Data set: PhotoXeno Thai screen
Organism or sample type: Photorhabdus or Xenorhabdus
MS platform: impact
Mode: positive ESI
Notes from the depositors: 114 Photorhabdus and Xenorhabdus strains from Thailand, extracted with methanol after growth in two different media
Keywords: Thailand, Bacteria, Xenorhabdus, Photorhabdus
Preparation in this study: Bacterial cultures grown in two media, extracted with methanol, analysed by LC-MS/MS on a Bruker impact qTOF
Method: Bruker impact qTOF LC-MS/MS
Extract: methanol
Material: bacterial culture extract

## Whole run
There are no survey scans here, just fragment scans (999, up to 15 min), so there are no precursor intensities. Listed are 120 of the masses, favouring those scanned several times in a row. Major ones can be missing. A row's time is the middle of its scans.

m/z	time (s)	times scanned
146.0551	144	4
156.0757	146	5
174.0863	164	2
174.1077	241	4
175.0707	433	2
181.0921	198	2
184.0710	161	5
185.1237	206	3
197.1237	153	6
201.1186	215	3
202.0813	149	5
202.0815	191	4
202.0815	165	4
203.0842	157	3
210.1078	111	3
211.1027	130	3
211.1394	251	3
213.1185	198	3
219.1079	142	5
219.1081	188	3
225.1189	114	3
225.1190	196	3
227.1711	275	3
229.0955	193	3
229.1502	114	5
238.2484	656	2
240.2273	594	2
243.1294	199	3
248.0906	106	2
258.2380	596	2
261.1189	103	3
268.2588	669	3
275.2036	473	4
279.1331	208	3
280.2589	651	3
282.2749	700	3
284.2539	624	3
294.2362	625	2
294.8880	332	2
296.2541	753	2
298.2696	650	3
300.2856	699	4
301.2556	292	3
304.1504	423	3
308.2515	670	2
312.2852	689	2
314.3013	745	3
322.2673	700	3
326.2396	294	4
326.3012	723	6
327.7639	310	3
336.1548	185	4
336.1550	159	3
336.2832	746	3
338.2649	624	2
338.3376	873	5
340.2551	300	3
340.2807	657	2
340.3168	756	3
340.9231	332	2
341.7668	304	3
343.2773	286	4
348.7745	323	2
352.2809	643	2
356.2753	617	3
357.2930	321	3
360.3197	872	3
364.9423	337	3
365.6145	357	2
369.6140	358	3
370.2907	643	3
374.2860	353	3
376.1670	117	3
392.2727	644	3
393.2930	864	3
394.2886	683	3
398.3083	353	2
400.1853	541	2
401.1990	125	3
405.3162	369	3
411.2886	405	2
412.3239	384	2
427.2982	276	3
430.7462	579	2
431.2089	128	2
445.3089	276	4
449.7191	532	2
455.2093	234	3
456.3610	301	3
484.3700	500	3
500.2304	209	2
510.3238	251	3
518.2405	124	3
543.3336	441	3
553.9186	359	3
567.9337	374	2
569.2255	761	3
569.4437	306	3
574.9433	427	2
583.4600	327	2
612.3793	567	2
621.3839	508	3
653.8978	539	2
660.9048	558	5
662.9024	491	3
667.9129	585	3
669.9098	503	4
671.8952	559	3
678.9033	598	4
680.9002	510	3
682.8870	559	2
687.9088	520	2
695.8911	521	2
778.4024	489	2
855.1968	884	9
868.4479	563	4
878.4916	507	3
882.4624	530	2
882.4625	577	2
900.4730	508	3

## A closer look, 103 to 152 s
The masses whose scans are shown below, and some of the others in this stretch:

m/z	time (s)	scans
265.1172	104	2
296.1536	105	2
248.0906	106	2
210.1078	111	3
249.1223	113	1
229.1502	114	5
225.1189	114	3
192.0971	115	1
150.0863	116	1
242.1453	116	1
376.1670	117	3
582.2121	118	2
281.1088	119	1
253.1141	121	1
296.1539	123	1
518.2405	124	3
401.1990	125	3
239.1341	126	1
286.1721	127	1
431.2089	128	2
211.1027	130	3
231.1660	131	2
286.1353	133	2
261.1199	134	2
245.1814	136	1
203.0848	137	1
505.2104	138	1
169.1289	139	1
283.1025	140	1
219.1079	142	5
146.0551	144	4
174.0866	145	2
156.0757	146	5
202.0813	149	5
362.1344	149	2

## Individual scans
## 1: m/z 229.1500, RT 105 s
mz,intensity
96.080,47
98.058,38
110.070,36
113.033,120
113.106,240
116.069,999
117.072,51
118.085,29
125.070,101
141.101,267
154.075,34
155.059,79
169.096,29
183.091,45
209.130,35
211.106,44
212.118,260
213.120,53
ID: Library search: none. No confident formula.

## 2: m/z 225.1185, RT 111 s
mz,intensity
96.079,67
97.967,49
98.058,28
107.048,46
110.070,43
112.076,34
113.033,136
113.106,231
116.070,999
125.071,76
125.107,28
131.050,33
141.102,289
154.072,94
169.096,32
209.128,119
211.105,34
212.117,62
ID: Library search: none. No confident formula. Small ions: 116.070 C5H10NO2+, 113.106 C6H13N2+.

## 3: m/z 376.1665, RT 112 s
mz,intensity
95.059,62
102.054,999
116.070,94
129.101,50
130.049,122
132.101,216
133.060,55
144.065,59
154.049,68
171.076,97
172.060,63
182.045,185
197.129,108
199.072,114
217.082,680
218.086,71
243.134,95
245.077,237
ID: Ion C15H26N3O8+, likely [M+H]+ of C15H25N3O8; structure open. Likely class: Polypeptides.
Candidates for C15H25N3O8 [M+H]+, with the chance of each: Asp-Glu-Ile, CCC(C)C(NC(=O)C(CCC(=O)O)NC(=O)C(N)CC(=O)O)C(=O)O (7%); Asp-Glu-Leu, CC(C)CC(NC(=O)C(CCC(=O)O)NC(=O)C(N)CC(=O)O)C(=O)O (6%); not listed (87%)
Peak formulas, by exact mass: 95.059 C5H7N2+; 102.054 C4H8NO2+; 116.070 C5H10NO2+; 130.049 C5H8NO3+; 132.101 C6H14NO2+; 133.060 C4H9N2O3+; 144.065 C6H10NO3+; 154.049 C7H8NO3+; 171.076 C7H11N2O3+; 172.060 C7H10NO4+; 182.045 C8H8NO4+ (C7H18N2O4 lost); 243.134 C11H19N2O4+ (C4H7NO4 lost)

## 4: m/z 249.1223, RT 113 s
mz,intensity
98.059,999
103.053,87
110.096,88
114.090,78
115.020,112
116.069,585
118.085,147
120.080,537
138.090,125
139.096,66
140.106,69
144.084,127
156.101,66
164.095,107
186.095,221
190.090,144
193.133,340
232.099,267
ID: Ion formula probably C13H17N2O3+. A better scan would help confirm this.
Peak formulas, by exact mass: 98.059 C5H8NO+ (C8H9NO2 lost); 103.053 C8H7+ (C5H10N2O3 lost); 110.096 C7H12N+ (C6H5NO3 lost); 114.090 C6H12NO+ (C7H5NO2 lost); 116.069 C5H10NO2+ (C8H7NO lost); 118.085 C5H12NO2+ (C8H5NO lost); 120.080 C8H10N+ (C5H7NO3 lost); 138.090 C8H12NO+ (C5H5NO2 lost); 140.106 C8H14NO+ (C5H3NO2 lost); 156.101 C8H14NO2+ (C5H3NO lost); 193.133 C11H17N2O+ (C2O2 lost)

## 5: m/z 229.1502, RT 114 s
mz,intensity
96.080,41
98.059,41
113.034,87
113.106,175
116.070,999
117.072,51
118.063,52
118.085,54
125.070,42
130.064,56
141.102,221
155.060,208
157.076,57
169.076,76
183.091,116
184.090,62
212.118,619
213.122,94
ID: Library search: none. No confident formula. Small ions: 118.085 C5H12NO2+.

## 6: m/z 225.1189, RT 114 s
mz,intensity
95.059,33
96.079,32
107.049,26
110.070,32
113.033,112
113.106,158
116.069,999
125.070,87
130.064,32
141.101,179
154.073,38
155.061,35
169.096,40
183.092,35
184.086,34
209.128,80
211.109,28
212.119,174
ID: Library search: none. No confident formula. Small ions: 116.069 C5H10NO2+, 113.106 C6H13N2+.

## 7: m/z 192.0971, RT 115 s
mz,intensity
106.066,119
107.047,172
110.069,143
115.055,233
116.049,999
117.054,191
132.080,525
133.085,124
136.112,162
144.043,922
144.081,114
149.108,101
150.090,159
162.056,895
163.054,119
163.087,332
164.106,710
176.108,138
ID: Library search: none. No confident formula.

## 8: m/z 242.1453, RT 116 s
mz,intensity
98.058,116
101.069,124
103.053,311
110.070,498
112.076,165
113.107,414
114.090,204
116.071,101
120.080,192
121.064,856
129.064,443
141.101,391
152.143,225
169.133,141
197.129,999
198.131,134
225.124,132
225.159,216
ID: Ion formula probably C11H20N3O3+. A better scan would help confirm this.
Peak formulas, by exact mass: 98.058 C5H8NO+ (C6H12N2O2 lost); 101.069 C4H9N2O+ (C7H11NO2 lost); 103.053 C8H7+; 110.070 C5H8N3+ (C6H12O3 lost); 113.107 C6H13N2+ (C5H7NO3 lost); 114.090 C6H12NO+ (C5H8N2O2 lost); 116.071 C5H10NO2+ (C6H10N2O lost); 120.080 C8H10N+ (C3H10N2O3 lost); 121.064 C8H9O+ (C3H11N3O2 lost); 129.064 C5H9N2O2+ (C6H11NO lost); 141.101 C7H13N2O+ (C4H7NO2 lost); 152.143 C10H18N+ (CH2N2O3 lost); 169.133 C9H17N2O+ (C2H3NO2 lost); 197.129 C10H17N2O2+ (CH3NO lost); 225.124 C11H17N2O3+ (NH3 lost)

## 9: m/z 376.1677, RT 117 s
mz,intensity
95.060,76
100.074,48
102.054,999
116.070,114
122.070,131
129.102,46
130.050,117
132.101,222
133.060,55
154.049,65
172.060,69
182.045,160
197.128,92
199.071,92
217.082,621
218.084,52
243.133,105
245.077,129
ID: Ion C15H26N3O8+, likely [M+H]+ of C15H25N3O8; structure open. Likely class: Polypeptides.
Candidates for C15H25N3O8 [M+H]+, with the chance of each: Asp-Glu-Ile, CCC(C)C(NC(=O)C(CCC(=O)O)NC(=O)C(N)CC(=O)O)C(=O)O (7%); Asp-Glu-Leu, CC(C)CC(NC(=O)C(CCC(=O)O)NC(=O)C(N)CC(=O)O)C(=O)O (6%); not listed (87%)
Peak formulas, by exact mass: 95.060 C5H7N2+; 100.074 C5H10NO+; 102.054 C4H8NO2+; 116.070 C5H10NO2+; 122.070 C6H8N3+; 130.050 C5H8NO3+; 132.101 C6H14NO2+; 133.060 C4H9N2O3+; 154.049 C7H8NO3+; 172.060 C7H10NO4+; 182.045 C8H8NO4+ (C7H18N2O4 lost); 197.128 C10H17N2O2+ (C5H9NO6 lost); 199.071 C8H11N2O4+ (C7H15NO4 lost); 243.133 C11H19N2O4+ (C4H7NO4 lost)

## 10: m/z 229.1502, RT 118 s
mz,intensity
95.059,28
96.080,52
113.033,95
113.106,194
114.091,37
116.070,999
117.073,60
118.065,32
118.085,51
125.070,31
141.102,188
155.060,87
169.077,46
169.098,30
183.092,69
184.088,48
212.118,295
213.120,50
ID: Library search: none. No confident formula. Small ions: 118.085 C5H12NO2+.

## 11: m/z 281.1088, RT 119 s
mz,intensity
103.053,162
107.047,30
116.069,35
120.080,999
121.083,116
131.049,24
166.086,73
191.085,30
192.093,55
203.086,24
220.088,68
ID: Tentatively beta-aspartyl-phenylalanine, NC(CC(=O)NC(Cc1ccccc1)C(=O)O)C(=O)O (C13H16N2O5, [M+H]+).
Candidates for C13H16N2O5 [M+H]+, with the chance of each: beta-aspartyl-phenylalanine, NC(CC(=O)NC(Cc1ccccc1)C(=O)O)C(=O)O (53%); Asp-Phe, NC(CC(=O)O)C(=O)NC(Cc1ccccc1)C(=O)O (6%); not listed (41%)
Peak formulas, by exact mass: 103.053 C8H7+ (C5H10N2O5 lost); 120.080 C8H10N+ (C5H7NO5 lost); 166.086 C9H12NO2+ (C4H5NO3 lost)

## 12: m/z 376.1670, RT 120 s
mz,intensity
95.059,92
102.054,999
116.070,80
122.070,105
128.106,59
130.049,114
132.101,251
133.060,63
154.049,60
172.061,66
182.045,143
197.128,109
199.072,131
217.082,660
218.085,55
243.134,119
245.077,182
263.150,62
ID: Ion C15H26N3O8+, likely [M+H]+ of C15H25N3O8; structure open. Likely class: Polypeptides.
Candidates for C15H25N3O8 [M+H]+, with the chance of each: Asp-Glu-Ile, CCC(C)C(NC(=O)C(CCC(=O)O)NC(=O)C(N)CC(=O)O)C(=O)O (7%); Asp-Glu-Leu, CC(C)CC(NC(=O)C(CCC(=O)O)NC(=O)C(N)CC(=O)O)C(=O)O (6%); not listed (87%)
Peak formulas, by exact mass: 95.059 C5H7N2+; 102.054 C4H8NO2+; 116.070 C5H10NO2+; 122.070 C6H8N3+; 128.106 C7H14NO+; 130.049 C5H8NO3+; 132.101 C6H14NO2+; 133.060 C4H9N2O3+; 154.049 C7H8NO3+; 172.061 C7H10NO4+; 182.045 C8H8NO4+ (C7H18N2O4 lost); 197.128 C10H17N2O2+ (C5H9NO6 lost); 199.072 C8H11N2O4+ (C7H15NO4 lost); 217.082 C8H13N2O5+ (C7H13NO3 lost); 243.134 C11H19N2O4+ (C4H7NO4 lost); 263.150 C12H23O6+ (C3H3N3O2 lost)

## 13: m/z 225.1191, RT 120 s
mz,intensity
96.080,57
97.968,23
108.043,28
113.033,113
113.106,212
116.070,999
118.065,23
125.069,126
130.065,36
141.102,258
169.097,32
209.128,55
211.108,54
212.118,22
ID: Ion formula probably C11H17N2O3+. A better scan would help confirm this.
Peak formulas, by exact mass: 96.080 C6H10N+ (C5H7NO3 lost); 113.033 C4H5N2O2+ (C7H12O lost); 113.106 C6H13N2+ (C5H4O3 lost); 116.070 C5H10NO2+ (C6H7NO lost); 125.069 C6H9N2O+ (C5H8O2 lost); 141.102 C7H13N2O+ (C4H4O2 lost); 211.108 C10H15N2O3+ (CH2 lost)

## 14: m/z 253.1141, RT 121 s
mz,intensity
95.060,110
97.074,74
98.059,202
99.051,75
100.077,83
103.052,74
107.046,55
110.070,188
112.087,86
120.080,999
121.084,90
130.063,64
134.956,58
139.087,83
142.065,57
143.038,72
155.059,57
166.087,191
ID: [M+H]+ of C12H16N2O4; a weak lead is Ser-phe, NC(CO)C(=O)NC(Cc1ccccc1)C(=O)O or something close to it. Likely class: Carboxylic acids and derivatives. A better scan would help confirm this.
Peak formulas, by exact mass: 95.060 C5H7N2+ (C7H10O4 lost); 97.074 C5H9N2+ (C7H8O4 lost); 98.059 C5H8NO+ (C7H9NO3 lost); 100.077 C5H10NO+ (C7H7NO3 lost); 103.052 C8H7+ (C4H10N2O4 lost); 107.046 C2H7N2O3+ (C10H10O lost); 120.080 C8H10N+ (C4H7NO4 lost); 130.063 C9H8N+ (C3H9NO4 lost); 139.087 C7H11N2O+ (C5H6O3 lost); 142.065 C10H8N+; 155.059 C10H7N2+; 166.087 C9H12NO2+ (C3H5NO2 lost)

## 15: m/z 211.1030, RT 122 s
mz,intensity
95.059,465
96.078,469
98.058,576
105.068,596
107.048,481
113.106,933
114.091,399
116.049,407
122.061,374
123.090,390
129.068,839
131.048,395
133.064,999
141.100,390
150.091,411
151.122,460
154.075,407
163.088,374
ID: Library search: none. No confident formula. Small ions: 113.106 C6H13N2+.

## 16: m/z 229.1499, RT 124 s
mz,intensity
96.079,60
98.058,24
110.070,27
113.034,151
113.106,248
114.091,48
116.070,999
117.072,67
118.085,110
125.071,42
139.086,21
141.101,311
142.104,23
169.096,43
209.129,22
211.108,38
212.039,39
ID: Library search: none. No confident formula. Small ions: 118.085 C5H12NO2+.

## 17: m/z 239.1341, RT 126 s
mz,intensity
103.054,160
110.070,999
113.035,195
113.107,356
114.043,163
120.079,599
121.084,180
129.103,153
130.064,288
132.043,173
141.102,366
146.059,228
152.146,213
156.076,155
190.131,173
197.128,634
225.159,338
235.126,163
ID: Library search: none. No confident formula. Small ions: 113.107 C6H13N2+.

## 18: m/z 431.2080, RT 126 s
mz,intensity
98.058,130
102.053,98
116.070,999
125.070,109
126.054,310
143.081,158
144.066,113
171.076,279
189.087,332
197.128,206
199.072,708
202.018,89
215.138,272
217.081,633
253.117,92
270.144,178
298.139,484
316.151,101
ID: Ion C18H31N4O8+, likely [M+H]+ of C18H30N4O8; structure open.
Peak formulas, by exact mass: 98.058 C5H8NO+; 102.053 C4H8NO2+; 116.070 C5H10NO2+; 125.070 C6H9N2O+; 126.054 C6H8NO2+; 143.081 C6H11N2O2+; 144.066 C6H10NO3+; 171.076 C7H11N2O3+; 189.087 C7H13N2O4+; 197.128 C10H17N2O2+; 199.072 C8H11N2O4+; 215.138 C10H19N2O3+; 217.081 C8H13N2O5+; 253.117 C12H17N2O4+ (C6H14N2O4 lost); 270.144 C12H20N3O4+ (C6H11NO4 lost); 298.139 C13H20N3O5+ (C5H11NO3 lost); 316.151 C13H22N3O6+ (C5H9NO2 lost)

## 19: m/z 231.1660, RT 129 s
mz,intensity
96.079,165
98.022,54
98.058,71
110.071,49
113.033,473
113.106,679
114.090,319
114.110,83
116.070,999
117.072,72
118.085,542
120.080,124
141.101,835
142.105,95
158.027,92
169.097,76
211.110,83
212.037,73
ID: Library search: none. No confident formula.

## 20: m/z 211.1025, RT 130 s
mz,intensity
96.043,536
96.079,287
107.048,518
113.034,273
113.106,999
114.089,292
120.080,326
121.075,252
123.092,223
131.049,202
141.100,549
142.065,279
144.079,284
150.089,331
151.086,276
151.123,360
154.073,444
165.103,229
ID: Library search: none. No confident formula. Small ions: 151.123 C9H15N2+, 123.092 C7H11N2+, 113.106 C6H13N2+.

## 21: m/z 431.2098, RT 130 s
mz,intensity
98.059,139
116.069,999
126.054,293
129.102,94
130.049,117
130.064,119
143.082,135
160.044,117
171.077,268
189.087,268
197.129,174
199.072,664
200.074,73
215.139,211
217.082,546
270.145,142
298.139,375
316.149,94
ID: Ion C18H31N4O8+, likely [M+H]+ of C18H30N4O8; structure open.
Peak formulas, by exact mass: 98.059 C5H8NO+; 116.069 C5H10NO2+; 126.054 C6H8NO2+; 130.049 C5H8NO3+; 130.064 C9H8N+; 143.082 C6H11N2O2+; 189.087 C7H13N2O4+; 197.129 C10H17N2O2+; 215.139 C10H19N2O3+; 298.139 C13H20N3O5+ (C5H11NO3 lost); 316.149 C13H22N3O6+ (C5H9NO2 lost)

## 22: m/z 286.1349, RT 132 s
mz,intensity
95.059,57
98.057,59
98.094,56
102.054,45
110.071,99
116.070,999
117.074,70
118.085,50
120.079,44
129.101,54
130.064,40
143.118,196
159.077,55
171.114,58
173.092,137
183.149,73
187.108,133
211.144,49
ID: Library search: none. No confident formula. Small ions: 116.070 C5H10NO2+, 98.094 C6H12N+.

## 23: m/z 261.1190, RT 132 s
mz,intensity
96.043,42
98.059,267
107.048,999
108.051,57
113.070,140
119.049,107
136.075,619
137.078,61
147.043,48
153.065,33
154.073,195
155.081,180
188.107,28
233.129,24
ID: [M+H]+ of C14H16N2O3; probably cyclo(tyrosyl-prolyl), O=C1NC(Cc2ccc(O)cc2)C(=O)N2CCCC12 or a near isomer. Likely class: Carboxylic acids and derivatives.
Peak formulas, by exact mass: 96.043 C5H6NO+ (C9H11NO2 lost); 98.059 C5H8NO+ (C9H9NO2 lost); 107.048 C7H7O+ (C7H10N2O2 lost); 113.070 C5H9N2O+ (C9H8O2 lost); 119.049 C8H7O+ (C6H10N2O2 lost); 136.075 C8H10NO+ (C6H7NO2 lost); 147.043 C9H7O2+ (C5H10N2O lost); 155.081 C7H11N2O2+ (C7H6O lost)

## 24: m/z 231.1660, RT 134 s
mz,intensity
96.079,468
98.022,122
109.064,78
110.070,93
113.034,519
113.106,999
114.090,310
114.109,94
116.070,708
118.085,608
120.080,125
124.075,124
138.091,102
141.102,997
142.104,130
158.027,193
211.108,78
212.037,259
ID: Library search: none. No confident formula.

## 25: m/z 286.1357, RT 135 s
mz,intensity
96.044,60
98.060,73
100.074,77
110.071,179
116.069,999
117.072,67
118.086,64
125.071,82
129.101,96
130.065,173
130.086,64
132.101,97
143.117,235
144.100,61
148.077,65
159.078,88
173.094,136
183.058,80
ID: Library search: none. No confident formula. Small ions: 118.086 C5H12NO2+, 116.069 C5H10NO2+.

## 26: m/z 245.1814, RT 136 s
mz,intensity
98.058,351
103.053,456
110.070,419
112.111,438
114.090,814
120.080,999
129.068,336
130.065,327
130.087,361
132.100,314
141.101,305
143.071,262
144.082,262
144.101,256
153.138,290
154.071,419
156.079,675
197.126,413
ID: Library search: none. No confident formula.

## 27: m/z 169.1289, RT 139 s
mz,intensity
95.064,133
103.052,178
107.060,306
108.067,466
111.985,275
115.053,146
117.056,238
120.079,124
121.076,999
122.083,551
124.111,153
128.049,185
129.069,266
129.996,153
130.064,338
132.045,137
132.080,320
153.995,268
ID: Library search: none. No confident formula.

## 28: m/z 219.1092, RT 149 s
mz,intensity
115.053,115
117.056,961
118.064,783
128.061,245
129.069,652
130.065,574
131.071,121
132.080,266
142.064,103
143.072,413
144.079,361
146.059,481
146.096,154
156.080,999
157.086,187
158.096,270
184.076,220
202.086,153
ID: Ion C12H15N2O2+, likely [M+H]+ of C12H14N2O2; structure open.
Peak formulas, by exact mass: 115.053 C9H7+ (C3H8N2O2 lost); 118.064 C8H8N+ (C4H7NO2 lost); 129.069 C10H9+ (C2H6N2O2 lost); 130.065 C9H8N+ (C3H7NO2 lost); 132.080 C9H10N+ (C3H5NO2 lost); 142.064 C10H8N+ (C2H7NO2 lost); 144.079 C10H10N+ (C2H5NO2 lost); 146.059 C9H8NO+ (C3H7NO lost); 146.096 C10H12N+ (C2H3NO2 lost); 156.080 C11H10N+ (CH5NO2 lost); 158.096 C11H12N+ (CH3NO2 lost); 184.076 C12H10NO+ (H2O + NH3 lost); 202.086 C12H12NO2+ (NH3 lost)

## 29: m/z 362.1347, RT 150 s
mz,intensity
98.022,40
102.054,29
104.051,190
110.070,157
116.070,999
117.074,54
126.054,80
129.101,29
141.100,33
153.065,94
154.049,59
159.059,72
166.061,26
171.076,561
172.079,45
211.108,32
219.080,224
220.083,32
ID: [M+H]+ of C14H23N3O6S; a weak lead is Asp-Met-Pro, CSCCC(NC(=O)C(N)CC(=O)O)C(=O)N1CCCC1C(=O)O or something close to it. Likely class: Carboxylic acids and derivatives.
Candidates for C14H23N3O6S [M+H]+, with the chance of each: Asp-Met-Pro, CSCCC(NC(=O)C(N)CC(=O)O)C(=O)N1CCCC1C(=O)O (41%); Met-Asp-Pro, CSCCC(N)C(=O)NC(CC(=O)O)C(=O)N1CCCC1C(=O)O (4%); not listed (55%)
Peak formulas, by exact mass: 98.022 C4H4NO2+; 104.051 C4H10NS+; 110.070 C5H8N3+; 116.070 C5H10NO2+; 126.054 C6H8NO2+; 153.065 C7H9N2O2+; 154.049 C7H8NO3+; 159.059 C6H11N2OS+; 171.076 C7H11N2O3+ (C7H13NO3S lost); 219.080 C8H15N2O3S+ (C6H9NO3 lost)

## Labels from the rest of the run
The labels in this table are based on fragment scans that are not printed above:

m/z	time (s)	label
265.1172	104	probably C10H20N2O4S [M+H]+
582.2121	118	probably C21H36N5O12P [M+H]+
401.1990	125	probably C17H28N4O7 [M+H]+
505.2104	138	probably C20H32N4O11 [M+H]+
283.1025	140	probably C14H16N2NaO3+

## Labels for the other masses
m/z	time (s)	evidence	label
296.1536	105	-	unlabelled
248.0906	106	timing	probably [M+H-NH3]+ of the molecule that gives 265.1172 (C10H20N2O4S)
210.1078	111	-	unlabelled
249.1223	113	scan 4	tentatively C13H17N2O3+
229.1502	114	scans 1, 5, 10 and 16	unlabelled
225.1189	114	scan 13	tentatively C11H17N2O3+
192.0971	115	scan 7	unlabelled
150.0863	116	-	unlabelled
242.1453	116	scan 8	tentatively C11H20N3O3+
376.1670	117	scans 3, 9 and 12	probably C15H25N3O8 [M+H]+
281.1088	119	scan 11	tentatively beta-aspartyl-phenylalanine, C13H16N2O5 [M+H]+
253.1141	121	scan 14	tentatively Ser-phe or an isomer, C12H16N2O4 [M+H]+
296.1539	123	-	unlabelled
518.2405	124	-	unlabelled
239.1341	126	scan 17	unlabelled
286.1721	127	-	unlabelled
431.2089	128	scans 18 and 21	probably C18H30N4O8 [M+H]+
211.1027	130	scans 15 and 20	unlabelled
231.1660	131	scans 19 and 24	unlabelled
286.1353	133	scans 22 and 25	unlabelled
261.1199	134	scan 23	likely cyclo(tyrosyl-prolyl) or an isomer, C14H16N2O3 [M+H]+
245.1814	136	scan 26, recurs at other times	unlabelled (perhaps background, or a peak's tail)
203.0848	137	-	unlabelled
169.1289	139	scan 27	unlabelled
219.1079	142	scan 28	probably C12H14N2O2 [M+H]+
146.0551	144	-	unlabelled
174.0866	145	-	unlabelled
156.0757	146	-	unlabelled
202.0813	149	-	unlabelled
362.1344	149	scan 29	tentatively Asp-Met-Pro or an isomer, C14H23N3O6S [M+H]+

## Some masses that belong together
- At 104 s, 2 masses probably come from one molecule, C10H20N2O4S: 265.1172 [M+H]+ and 248.0906 [M+H-NH3]+.